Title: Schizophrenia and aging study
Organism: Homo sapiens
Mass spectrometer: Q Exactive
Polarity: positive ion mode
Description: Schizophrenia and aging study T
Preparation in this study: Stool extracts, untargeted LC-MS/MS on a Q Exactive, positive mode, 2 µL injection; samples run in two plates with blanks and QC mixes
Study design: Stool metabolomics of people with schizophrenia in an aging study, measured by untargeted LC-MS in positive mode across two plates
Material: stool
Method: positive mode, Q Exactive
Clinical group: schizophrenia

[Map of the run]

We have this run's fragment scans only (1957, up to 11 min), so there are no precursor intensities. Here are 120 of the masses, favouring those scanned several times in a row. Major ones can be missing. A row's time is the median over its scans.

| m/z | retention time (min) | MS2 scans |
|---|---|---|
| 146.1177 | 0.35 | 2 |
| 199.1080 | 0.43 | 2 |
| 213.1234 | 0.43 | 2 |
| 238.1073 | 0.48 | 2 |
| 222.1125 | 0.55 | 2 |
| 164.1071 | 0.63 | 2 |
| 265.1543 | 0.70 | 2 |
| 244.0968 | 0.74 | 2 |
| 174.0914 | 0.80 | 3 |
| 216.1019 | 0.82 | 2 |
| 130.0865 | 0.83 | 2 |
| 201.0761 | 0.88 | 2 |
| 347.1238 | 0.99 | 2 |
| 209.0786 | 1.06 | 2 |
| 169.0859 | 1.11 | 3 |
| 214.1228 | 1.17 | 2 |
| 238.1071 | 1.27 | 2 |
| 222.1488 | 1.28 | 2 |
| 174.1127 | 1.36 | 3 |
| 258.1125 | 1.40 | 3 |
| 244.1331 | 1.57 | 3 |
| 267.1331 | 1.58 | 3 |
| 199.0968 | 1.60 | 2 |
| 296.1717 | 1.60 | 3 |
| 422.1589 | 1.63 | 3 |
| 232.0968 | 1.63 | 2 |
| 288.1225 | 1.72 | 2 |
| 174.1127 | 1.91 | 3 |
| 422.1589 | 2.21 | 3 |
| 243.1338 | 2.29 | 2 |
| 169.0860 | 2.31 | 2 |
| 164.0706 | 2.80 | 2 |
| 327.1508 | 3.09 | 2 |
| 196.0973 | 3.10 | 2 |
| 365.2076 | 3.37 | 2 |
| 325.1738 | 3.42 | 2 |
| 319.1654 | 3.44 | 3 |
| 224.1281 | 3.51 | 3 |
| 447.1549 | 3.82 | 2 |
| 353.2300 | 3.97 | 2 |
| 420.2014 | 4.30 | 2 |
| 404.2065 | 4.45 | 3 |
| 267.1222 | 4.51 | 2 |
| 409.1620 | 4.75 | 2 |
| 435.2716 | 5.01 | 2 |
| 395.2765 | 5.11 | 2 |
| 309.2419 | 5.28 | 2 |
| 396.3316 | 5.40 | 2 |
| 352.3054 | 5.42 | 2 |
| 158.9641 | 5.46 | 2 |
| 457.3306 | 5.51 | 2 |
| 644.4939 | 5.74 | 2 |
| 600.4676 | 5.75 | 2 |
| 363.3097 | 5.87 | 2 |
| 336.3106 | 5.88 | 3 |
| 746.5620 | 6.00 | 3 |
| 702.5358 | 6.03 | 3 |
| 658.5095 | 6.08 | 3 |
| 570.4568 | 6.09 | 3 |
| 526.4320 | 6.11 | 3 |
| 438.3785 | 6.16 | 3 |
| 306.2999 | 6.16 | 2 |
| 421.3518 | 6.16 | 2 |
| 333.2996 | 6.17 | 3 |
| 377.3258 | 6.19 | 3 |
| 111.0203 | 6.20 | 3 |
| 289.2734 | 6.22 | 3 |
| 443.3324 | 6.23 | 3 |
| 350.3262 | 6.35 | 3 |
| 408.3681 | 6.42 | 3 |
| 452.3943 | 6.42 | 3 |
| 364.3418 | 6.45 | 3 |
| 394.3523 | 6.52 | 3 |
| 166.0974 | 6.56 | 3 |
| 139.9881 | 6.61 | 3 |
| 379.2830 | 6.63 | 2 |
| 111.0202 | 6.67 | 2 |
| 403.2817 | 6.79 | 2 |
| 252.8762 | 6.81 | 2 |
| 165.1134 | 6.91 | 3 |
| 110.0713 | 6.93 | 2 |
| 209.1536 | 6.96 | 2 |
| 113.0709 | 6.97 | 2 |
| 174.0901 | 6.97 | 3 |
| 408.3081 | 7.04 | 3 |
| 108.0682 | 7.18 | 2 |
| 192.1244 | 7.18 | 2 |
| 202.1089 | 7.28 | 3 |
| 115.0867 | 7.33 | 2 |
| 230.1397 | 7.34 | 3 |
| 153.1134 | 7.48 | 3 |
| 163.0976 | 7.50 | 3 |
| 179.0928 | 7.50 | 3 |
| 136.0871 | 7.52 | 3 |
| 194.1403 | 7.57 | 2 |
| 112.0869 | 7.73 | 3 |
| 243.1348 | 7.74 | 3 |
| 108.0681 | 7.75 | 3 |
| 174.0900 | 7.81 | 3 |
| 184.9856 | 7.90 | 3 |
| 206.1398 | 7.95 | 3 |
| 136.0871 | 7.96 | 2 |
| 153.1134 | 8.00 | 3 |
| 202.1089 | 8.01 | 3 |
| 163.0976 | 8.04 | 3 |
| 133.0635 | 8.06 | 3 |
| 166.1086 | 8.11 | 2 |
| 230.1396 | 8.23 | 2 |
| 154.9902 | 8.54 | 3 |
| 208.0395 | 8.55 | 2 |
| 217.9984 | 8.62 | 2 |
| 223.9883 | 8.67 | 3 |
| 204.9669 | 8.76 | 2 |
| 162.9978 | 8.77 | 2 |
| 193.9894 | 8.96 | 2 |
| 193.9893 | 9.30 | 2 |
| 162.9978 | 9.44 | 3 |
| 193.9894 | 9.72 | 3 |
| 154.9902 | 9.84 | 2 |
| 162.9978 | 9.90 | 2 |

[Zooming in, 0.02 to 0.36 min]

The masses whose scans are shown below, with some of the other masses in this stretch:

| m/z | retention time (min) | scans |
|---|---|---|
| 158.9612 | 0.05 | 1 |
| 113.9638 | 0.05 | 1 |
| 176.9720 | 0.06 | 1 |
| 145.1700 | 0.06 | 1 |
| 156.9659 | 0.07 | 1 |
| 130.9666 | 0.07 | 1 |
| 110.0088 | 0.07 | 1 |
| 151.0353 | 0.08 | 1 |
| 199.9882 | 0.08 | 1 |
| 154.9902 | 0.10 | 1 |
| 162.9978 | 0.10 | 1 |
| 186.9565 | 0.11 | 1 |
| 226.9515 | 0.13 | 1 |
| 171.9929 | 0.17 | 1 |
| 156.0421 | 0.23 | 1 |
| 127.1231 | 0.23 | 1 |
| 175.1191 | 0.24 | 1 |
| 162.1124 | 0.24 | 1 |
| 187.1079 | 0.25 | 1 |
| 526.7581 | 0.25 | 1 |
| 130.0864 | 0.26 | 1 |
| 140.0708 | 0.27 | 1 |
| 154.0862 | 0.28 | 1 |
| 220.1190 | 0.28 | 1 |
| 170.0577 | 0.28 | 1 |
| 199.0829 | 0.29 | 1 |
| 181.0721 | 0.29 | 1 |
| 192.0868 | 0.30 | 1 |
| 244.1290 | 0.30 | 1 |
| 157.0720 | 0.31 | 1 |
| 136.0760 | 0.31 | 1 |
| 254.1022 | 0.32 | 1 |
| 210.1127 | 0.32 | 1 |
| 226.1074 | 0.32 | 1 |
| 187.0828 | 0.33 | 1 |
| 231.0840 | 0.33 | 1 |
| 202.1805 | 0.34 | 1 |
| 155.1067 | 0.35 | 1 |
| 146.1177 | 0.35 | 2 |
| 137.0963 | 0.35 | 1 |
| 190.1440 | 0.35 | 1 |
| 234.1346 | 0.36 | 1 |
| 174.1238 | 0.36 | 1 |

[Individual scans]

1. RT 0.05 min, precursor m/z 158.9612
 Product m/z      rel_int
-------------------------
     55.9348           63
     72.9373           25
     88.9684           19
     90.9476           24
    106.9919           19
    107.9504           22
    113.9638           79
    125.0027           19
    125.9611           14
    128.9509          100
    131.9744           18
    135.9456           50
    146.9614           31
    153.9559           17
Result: Reads as inorganic or metal-containing ion. Estimated probability 0.80.

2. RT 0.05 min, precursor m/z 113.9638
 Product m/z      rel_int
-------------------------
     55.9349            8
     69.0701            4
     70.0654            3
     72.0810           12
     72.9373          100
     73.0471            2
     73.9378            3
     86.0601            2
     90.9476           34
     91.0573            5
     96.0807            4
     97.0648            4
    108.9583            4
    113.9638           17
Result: Probably not a sample metabolite as such: iron adduct ion, FeC2H4NO+. Estimated probability 0.97.

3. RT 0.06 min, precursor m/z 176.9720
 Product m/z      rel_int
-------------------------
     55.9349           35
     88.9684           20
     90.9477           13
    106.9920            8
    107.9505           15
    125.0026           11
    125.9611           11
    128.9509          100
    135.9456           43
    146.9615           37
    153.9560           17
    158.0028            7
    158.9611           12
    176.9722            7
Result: Reads as inorganic or metal-containing ion. Estimated probability 0.80.

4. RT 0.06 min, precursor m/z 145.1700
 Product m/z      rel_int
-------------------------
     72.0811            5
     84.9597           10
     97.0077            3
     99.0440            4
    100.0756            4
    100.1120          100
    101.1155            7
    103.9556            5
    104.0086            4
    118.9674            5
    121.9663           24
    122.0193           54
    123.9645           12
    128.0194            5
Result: Likely formula C8H20N2 ([M+H]+, ion C8H21N2+). Much of the strong signal is not assigned to this ion.

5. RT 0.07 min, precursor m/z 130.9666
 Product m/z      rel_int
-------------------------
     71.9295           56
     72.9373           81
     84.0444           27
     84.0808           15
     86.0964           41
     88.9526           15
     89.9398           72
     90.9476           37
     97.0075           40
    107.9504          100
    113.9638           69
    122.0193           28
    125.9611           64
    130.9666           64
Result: Probably not a sample metabolite as such: iron adduct ion, FeC2H5NO2+. Estimated probability 0.97.

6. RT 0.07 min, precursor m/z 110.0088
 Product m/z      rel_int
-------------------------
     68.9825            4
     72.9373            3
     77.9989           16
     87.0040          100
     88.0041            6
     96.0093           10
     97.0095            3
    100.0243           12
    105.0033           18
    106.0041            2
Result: Probably not a sample metabolite as such: magnesium adduct ion, MgC3H4NO2+. Estimated probability 0.94.

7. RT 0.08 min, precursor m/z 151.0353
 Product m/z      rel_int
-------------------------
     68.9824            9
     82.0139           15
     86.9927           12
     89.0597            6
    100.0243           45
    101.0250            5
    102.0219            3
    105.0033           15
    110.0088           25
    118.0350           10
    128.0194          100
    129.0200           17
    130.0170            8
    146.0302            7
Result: Probably not a sample metabolite as such: magnesium adduct ion, MgC5H7N2O2+. Estimated probability 0.79.

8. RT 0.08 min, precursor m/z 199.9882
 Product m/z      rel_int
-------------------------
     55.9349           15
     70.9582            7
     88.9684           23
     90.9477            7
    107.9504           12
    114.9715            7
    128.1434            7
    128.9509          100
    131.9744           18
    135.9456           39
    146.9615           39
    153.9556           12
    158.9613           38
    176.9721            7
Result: Reads as inorganic or metal-containing ion. Estimated probability 0.80.

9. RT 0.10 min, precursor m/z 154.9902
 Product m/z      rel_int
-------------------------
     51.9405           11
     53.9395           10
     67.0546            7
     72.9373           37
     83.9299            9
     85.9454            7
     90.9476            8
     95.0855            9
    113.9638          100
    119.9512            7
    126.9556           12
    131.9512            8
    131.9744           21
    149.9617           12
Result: Reads as inorganic or metal-containing ion. Estimated probability 0.80.

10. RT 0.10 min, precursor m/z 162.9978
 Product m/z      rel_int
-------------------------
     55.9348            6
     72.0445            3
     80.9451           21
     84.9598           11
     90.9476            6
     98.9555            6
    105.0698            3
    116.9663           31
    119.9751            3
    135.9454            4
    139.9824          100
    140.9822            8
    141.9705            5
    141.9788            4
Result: Reads as inorganic or metal-containing ion. Estimated probability 0.80.

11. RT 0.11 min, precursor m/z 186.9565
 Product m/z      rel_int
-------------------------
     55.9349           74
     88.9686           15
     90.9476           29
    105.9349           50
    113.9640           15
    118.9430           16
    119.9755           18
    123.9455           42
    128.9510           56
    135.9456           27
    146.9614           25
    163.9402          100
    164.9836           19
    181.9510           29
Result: Reads as inorganic or metal-containing ion. Estimated probability 0.80.

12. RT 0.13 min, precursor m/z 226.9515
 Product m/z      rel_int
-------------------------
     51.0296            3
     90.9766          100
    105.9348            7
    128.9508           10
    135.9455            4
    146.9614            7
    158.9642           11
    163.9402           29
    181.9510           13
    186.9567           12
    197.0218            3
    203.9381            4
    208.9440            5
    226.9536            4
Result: Reads as salt cluster ion. Estimated probability 0.80.

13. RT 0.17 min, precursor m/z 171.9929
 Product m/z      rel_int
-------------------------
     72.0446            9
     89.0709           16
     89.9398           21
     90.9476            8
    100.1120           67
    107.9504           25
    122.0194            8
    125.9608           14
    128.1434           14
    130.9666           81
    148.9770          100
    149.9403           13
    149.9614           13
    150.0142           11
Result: Reads as inorganic or metal-containing ion. Estimated probability 0.80.

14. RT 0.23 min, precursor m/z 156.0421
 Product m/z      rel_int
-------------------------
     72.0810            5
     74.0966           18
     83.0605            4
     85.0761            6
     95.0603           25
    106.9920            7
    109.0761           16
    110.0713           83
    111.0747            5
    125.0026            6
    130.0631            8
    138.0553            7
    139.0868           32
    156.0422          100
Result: Best ion formula, uncertain: C5H11KNO2+. Another ion of the same compound would help confirm this. Much of the strong signal is not assigned to this ion.

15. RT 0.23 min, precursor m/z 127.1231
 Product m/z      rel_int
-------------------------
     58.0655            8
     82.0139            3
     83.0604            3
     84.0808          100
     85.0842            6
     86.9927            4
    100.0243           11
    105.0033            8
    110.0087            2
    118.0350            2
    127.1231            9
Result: Ion formula C7H15N2+; adduct and structure open. This scan alone may not settle the call. Estimated probability 0.97.
Peak formulas, by exact mass:
- m/z 58.0655 C3H8N+ (loss of C4H7N)
- m/z 84.0808 C5H10N+ (loss of C2H5N)
- m/z 127.1231 C7H15N2+ (precursor)

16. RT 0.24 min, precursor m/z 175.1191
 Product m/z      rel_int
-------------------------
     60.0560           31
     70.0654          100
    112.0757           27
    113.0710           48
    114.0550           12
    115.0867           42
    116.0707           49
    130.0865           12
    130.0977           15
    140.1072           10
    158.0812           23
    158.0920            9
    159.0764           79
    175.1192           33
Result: [M+H]+ of C6H14N4O2, probably Arginine, NC(N)=NCCCC(N)C(=O)O. Estimated probability 0.88. Likely class: Carboxylic acids and derivatives.
Peak formulas, by exact mass:
- m/z 70.0654 C4H8N+ (loss of C2H7N3O2)
- m/z 113.0710 C5H9N2O+ (loss of CH6N2O)
- m/z 114.0550 C5H8NO2+ (loss of CH7N3)
- m/z 115.0867 C5H11N2O+ (loss of CH4N2O)
- m/z 116.0707 C5H10NO2+ (loss of CH5N3)
- m/z 130.0977 C5H12N3O+ (loss of CH3NO)
- m/z 158.0920 C6H12N3O2+ (loss of NH3)
- m/z 175.1192 C6H15N4O2+ (precursor)
Structure candidates for C6H14N4O2 [M+H]+, most likely first:
- Arginine, NC(N)=NCCCC(N)C(=O)O: 88%
- not listed: 12%

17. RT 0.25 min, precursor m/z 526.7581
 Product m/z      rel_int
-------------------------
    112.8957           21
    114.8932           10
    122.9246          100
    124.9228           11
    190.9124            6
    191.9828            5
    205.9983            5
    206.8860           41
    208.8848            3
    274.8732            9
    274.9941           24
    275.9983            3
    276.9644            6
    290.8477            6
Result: Reads as inorganic or metal-containing ion. Estimated probability 0.80.

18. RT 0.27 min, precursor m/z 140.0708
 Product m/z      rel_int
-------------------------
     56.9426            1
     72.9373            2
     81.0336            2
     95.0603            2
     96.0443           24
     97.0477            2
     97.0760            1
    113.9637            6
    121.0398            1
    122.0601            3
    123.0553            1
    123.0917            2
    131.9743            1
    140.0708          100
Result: Ion formula C7H10NO2+; adduct and structure open. May be an in-source fragment. Estimated probability 0.97.
Peak formulas, by exact mass:
- m/z 81.0336 C5H5O+ (loss of C2H5NO)
- m/z 96.0443 C5H6NO+ (loss of C2H4O)
- m/z 122.0601 C7H8NO+ (loss of H2O)
- m/z 140.0708 C7H10NO2+ (precursor)

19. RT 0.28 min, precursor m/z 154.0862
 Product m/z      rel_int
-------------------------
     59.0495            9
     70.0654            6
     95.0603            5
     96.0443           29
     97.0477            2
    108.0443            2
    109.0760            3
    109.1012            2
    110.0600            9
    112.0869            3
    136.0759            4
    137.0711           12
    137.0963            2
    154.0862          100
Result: Best ion formula, uncertain: C8H12NO2+. Estimated probability 0.51.
Peak formulas, by exact mass:
- m/z 59.0495 C3H7O+ (loss of C5H5NO)
- m/z 70.0654 C4H8N+ (loss of C4H4O2)
- m/z 96.0443 C5H6NO+ (loss of C3H6O)
- m/z 108.0443 C6H6NO+ (loss of C2H6O)
- m/z 110.0600 C6H8NO+ (loss of C2H4O)
- m/z 136.0759 C8H10NO+ (loss of H2O)
- m/z 154.0862 C8H12NO2+ (precursor)
Structure candidates for C8H11NO2 [M+H]+, most likely first:
- 1-(3-hydroxypropyl)pyridin-4-one, O=c1ccn(CCCO)cc1: 5%
- 3-(furan-2-ylmethylideneamino)propan-1-ol, OCCCN=Cc1ccco1: 5%
- 1-(3-hydroxypropyl)pyridin-2-one, O=c1ccccn1CCCO: 3%
- not listed: 87%

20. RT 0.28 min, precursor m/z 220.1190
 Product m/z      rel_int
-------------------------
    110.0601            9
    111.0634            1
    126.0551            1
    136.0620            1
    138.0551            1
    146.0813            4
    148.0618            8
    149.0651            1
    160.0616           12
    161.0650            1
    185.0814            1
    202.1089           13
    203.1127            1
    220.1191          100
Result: Tentatively Zeatin, CC(=CCNc1nc[nH]c2ncnc1-2)CO or a related isomer (C10H13N5O, [M+H]+). Estimated probability 0.56. Likely class: Imidazopyrimidines.
Peak formulas, by exact mass:
- m/z 110.0601 C6H8NO+ (loss of C4H6N4)
- m/z 136.0620 C5H6N5+ (loss of C5H8O)
- m/z 148.0618 C6H6N5+ (loss of C4H8O)
- m/z 160.0616 C7H6N5+ (loss of C3H8O)
- m/z 185.0814 C10H9N4+ (loss of H2O + NH3)
- m/z 202.1089 C10H12N5+ (loss of H2O)
- m/z 220.1191 C10H14N5O+ (precursor)
Structure candidates for C10H13N5O [M+H]+, most likely first:
- 3-ethyl-1-(7H-purin-6-yl)azetidin-3-ol, CCC1(O)CN(c2ncnc3nc[nH]c23)C1: 12%
- Zeatin, CC(=CCNc1nc[nH]c2ncnc1-2)CO: 12%
- CC1(C)OC1CNc1ncnc2nc[nH]c12 (in silico): 4%
- not listed: 72%

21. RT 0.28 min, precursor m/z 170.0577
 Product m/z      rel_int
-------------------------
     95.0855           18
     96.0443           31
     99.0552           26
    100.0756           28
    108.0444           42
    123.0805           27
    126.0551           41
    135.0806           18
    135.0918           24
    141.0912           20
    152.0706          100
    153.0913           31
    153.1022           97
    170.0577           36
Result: Fragments with one fitting formula: 126.0551 C6H8NO2+, 108.0444 C6H6NO+, 99.0552 C4H7N2O+, 96.0443 C5H6NO+.

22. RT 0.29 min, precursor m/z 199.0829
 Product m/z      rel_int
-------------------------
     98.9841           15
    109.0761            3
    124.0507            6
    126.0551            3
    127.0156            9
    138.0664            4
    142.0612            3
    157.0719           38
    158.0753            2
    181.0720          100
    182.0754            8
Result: Likely formula C7H10N4O3 ([M+H]+, ion C7H11N4O3+). Estimated probability 0.97. Likely class: Organonitrogen compounds.
Peak formulas, by exact mass:
- m/z 124.0507 C5H6N3O+ (loss of C2H5NO2)
- m/z 138.0664 C6H8N3O+ (loss of CH3NO2)
- m/z 157.0719 C5H9N4O2+ (loss of C2H2O)
- m/z 181.0720 C7H9N4O2+ (loss of H2O)

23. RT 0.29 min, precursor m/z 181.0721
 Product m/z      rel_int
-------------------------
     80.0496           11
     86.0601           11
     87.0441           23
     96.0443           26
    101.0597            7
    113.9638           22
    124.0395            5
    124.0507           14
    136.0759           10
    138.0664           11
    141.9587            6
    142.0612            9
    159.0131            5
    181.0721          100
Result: [M+H]+ of C7H8N4O2, probably Theophylline, Cn1c(=O)c2[nH]cnc2n(C)c1=O. Estimated probability 0.80. Likely class: Imidazopyrimidines. This scan alone may not settle the call.
Peak formulas, by exact mass:
- m/z 80.0496 C5H6N+ (loss of C2H3N3O2)
- m/z 86.0601 C4H8NO+ (loss of C3HN3O)
- m/z 87.0441 C4H7O2+ (loss of C3H2N4)
- m/z 96.0443 C5H6NO+ (loss of C2H3N3O)
- m/z 124.0395 C6H6NO2+ (loss of CH3N3)
- m/z 124.0507 C5H6N3O+ (loss of C2H3NO)
- m/z 138.0664 C6H8N3O+ (loss of HNCO)
- m/z 142.0612 C5H8N3O2+ (loss of C2HN)
- m/z 181.0721 C7H9N4O2+ (precursor)
Structure candidates for C7H8N4O2 [M+H]+, most likely first:
- Theophylline, Cn1c(=O)c2[nH]cnc2n(C)c1=O: 80%
- Paraxanthine, Cn1c(O)nc2ncn(C)c2c1=O: 6%
- not listed: 14%

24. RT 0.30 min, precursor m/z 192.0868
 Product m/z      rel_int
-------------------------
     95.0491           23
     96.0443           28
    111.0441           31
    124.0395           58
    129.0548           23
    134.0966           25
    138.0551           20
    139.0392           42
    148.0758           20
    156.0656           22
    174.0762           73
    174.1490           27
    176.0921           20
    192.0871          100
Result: Likely formula C7H13NO5 ([M+H]+, ion C7H14NO5+). Estimated probability 0.86.
Peak formulas, by exact mass:
- m/z 95.0491 C6H7O+
- m/z 96.0443 C5H6NO+
- m/z 111.0441 C6H7O2+
- m/z 124.0395 C6H6NO2+
- m/z 129.0548 C6H9O3+ (loss of CH5NO2)
- m/z 138.0551 C7H8NO2+ (loss of 3 H2O)
- m/z 139.0392 C7H7O3+ (loss of 2 H2O + NH3)
- m/z 156.0656 C7H10NO3+ (loss of 2 H2O)
- m/z 174.0762 C7H12NO4+ (loss of H2O)
- m/z 192.0871 C7H14NO5+ (precursor)
Structure candidates for C7H13NO5 [M+H]+, most likely first:
- 1,3,4,5-tetrahydroxycyclohexane-1-carboxamide, NC(=O)C1(O)CC(O)C(O)C(O)C1: 15%
- not listed: 85%

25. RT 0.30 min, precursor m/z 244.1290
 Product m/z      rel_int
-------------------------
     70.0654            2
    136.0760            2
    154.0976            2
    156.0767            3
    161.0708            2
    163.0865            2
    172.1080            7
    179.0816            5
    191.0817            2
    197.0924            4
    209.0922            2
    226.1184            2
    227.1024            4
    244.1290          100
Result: Ion formula C10H18N3O4+; adduct and structure open. Estimated probability 0.94.
Peak formulas, by exact mass:
- m/z 70.0654 C4H8N+ (loss of C6H10N2O4)
- m/z 136.0760 C8H10NO+ (loss of C2H8N2O3)
- m/z 154.0976 C7H12N3O+ (loss of C3H6O3)
- m/z 156.0767 C6H10N3O2+ (loss of C4H8O2)
- m/z 161.0708 C9H9N2O+
- m/z 163.0865 C9H11N2O+
- m/z 172.1080 C7H14N3O2+ (loss of C3H4O2)
- m/z 179.0816 C9H11N2O2+
- m/z 191.0817 C10H11N2O2+ (loss of 2 H2O + NH3)
- m/z 197.0924 C9H13N2O3+ (loss of CH5NO)
- m/z 209.0922 C10H13N2O3+ (loss of H2O + NH3)
- m/z 226.1184 C10H16N3O3+ (loss of H2O)
- m/z 227.1024 C10H15N2O4+ (loss of NH3)
- m/z 244.1290 C10H18N3O4+ (precursor)

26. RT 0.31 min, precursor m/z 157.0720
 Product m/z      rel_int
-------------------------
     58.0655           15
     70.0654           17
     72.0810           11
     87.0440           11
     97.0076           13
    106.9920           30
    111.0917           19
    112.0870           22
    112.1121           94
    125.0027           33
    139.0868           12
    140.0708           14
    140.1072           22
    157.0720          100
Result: Best ion formula, uncertain: C5H9N4O2+. May be an in-source fragment. Much of the strong signal is not assigned to this ion.

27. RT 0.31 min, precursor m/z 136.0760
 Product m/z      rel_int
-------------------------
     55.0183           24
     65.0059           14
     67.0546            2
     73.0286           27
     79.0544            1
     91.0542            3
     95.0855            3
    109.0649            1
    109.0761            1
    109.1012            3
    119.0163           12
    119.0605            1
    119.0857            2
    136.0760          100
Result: Ion formula C8H10NO+; adduct and structure open. This scan alone may not settle the call.

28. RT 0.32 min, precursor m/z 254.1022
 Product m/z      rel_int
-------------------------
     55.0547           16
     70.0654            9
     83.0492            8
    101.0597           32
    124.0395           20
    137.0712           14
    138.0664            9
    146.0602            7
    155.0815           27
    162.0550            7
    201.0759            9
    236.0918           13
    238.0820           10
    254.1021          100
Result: Likely formula C12H15NO5 ([M+H]+, ion C12H16NO5+). Estimated probability 0.74.
Peak formulas, by exact mass:
- m/z 55.0547 C4H7+ (loss of C8H9NO5)
- m/z 70.0654 C4H8N+ (loss of C8H8O5)
- m/z 83.0492 C5H7O+ (loss of C7H9NO4)
- m/z 101.0597 C5H9O2+ (loss of C7H7NO3)
- m/z 124.0395 C6H6NO2+ (loss of C6H10O3)
- m/z 146.0602 C9H8NO+ (loss of C3H8O4)
- m/z 162.0550 C9H8NO2+ (loss of C3H8O3)
- m/z 201.0759 C9H13O5+ (loss of C3H3N)
- m/z 236.0918 C12H14NO4+ (loss of H2O)
- m/z 254.1021 C12H16NO5+ (precursor)

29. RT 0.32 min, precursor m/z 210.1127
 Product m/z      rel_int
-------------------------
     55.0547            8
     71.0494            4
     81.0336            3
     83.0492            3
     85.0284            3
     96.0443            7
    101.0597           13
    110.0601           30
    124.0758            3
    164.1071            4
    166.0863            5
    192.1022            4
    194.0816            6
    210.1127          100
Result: Ion formula C11H16NO3+; adduct and structure open. Estimated probability 0.99.
Peak formulas, by exact mass:
- m/z 55.0547 C4H7+ (loss of C7H9NO3)
- m/z 71.0494 C4H7O+ (loss of C7H9NO2)
- m/z 81.0336 C5H5O+ (loss of C6H11NO2)
- m/z 83.0492 C5H7O+ (loss of C6H9NO2)
- m/z 85.0284 C4H5O2+ (loss of C7H11NO)
- m/z 96.0443 C5H6NO+ (loss of C6H10O2)
- m/z 101.0597 C5H9O2+ (loss of C6H7NO)
- m/z 110.0601 C6H8NO+ (loss of C5H8O2)
- m/z 124.0758 C7H10NO+ (loss of C4H6O2)
- m/z 164.1071 C10H14NO+ (loss of CH2O2)
- m/z 166.0863 C9H12NO2+ (loss of C2H4O)
- m/z 192.1022 C11H14NO2+ (loss of H2O)
- m/z 194.0816 C10H12NO3+ (loss of CH4)
- m/z 210.1127 C11H16NO3+ (precursor)

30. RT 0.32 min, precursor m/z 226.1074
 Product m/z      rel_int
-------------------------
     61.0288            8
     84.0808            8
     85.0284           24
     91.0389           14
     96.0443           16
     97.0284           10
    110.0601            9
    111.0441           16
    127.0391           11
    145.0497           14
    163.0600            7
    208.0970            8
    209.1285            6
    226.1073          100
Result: Formula C11H15NO4 ([M+H]+), rings plus double bonds: 5. No structure assigned.
Peak formulas, by exact mass:
- m/z 61.0288 C2H5O2+ (loss of C9H11NO2)
- m/z 84.0808 C5H10N+ (loss of C6H6O4)
- m/z 85.0284 C4H5O2+ (loss of C7H11NO2)
- m/z 91.0389 C3H7O3+ (loss of C8H9NO)
- m/z 96.0443 C5H6NO+ (loss of C6H10O3)
- m/z 97.0284 C5H5O2+ (loss of C6H11NO2)
- m/z 110.0601 C6H8NO+ (loss of C5H8O3)
- m/z 111.0441 C6H7O2+ (loss of C5H9NO2)
- m/z 127.0391 C6H7O3+ (loss of C5H9NO)
- m/z 145.0497 C6H9O4+ (loss of C5H7N)
- m/z 208.0970 C11H14NO3+ (loss of H2O)
- m/z 226.1073 C11H16NO4+ (precursor)

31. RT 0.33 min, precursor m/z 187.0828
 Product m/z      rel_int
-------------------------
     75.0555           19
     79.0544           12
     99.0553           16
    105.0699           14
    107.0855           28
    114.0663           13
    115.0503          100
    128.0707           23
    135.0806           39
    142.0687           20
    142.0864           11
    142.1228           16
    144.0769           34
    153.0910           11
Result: Best ion formula, uncertain: C6H11N4O3+.

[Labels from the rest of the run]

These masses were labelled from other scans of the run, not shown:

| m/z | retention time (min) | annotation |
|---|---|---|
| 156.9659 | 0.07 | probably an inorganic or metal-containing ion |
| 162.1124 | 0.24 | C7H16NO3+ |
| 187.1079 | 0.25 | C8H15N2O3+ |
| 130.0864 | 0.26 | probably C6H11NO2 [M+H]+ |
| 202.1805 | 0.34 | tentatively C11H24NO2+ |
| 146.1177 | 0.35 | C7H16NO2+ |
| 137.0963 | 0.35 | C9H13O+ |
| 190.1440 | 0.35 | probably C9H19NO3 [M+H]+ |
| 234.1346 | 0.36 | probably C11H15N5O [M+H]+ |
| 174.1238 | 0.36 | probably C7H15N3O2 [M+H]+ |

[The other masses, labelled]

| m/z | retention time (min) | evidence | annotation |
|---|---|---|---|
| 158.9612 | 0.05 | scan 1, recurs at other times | probably an inorganic or metal-containing ion (perhaps background, or a peak's tail) |
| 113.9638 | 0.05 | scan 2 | probably an iron adduct ion |
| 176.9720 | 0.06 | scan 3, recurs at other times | probably an inorganic or metal-containing ion (perhaps background, or a peak's tail) |
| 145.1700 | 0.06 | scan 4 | probably C8H20N2 [M+H]+ (the spectrum may be mixed) |
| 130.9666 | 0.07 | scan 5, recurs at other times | probably an iron adduct ion (perhaps background, or a peak's tail) |
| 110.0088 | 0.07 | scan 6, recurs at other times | probably a magnesium adduct ion (perhaps background, or a peak's tail) |
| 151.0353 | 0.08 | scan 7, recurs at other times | probably a magnesium adduct ion (perhaps background, or a peak's tail) |
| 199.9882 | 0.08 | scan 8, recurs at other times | probably an inorganic or metal-containing ion (perhaps background, or a peak's tail) |
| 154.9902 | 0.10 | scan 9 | probably an inorganic or metal-containing ion |
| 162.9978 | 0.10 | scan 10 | probably an inorganic or metal-containing ion |
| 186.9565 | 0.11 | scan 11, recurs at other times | probably an inorganic or metal-containing ion (perhaps background, or a peak's tail) |
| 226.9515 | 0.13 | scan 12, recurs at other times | probably a salt cluster ion (perhaps background, or a peak's tail) |
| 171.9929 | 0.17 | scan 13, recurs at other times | probably an inorganic or metal-containing ion (perhaps background, or a peak's tail) |
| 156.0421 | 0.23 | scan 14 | tentatively C5H11KNO2+ (the spectrum may be mixed) |
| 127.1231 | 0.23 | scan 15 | probably C7H15N2+ |
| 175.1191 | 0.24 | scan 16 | likely Arginine, C6H14N4O2 [M+H]+ |
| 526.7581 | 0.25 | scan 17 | probably an inorganic or metal-containing ion |
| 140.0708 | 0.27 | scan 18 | probably C7H10NO2+ |
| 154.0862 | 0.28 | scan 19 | tentatively C8H12NO2+ |
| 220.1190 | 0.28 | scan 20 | tentatively Zeatin or an isomer, C10H13N5O [M+H]+ |
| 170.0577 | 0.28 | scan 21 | no label |
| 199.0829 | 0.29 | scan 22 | probably C7H10N4O3 [M+H]+ |
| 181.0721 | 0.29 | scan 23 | likely Theophylline, C7H8N4O2 [M+H]+ |
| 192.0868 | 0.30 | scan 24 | probably C7H13NO5 [M+H]+ |
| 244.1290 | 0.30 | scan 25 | C10H18N3O4+ |
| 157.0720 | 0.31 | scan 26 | tentatively C5H9N4O2+ (the spectrum may be mixed) |
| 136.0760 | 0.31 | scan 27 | probably C8H10NO+ |
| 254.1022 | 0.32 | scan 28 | probably C12H15NO5 [M+H]+ |
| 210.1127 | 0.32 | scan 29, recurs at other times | C11H16NO3+ (perhaps background, or a peak's tail) |
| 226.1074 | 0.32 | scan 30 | probably C11H15NO4 [M+H]+ |
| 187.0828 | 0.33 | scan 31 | tentatively C6H11N4O3+ |
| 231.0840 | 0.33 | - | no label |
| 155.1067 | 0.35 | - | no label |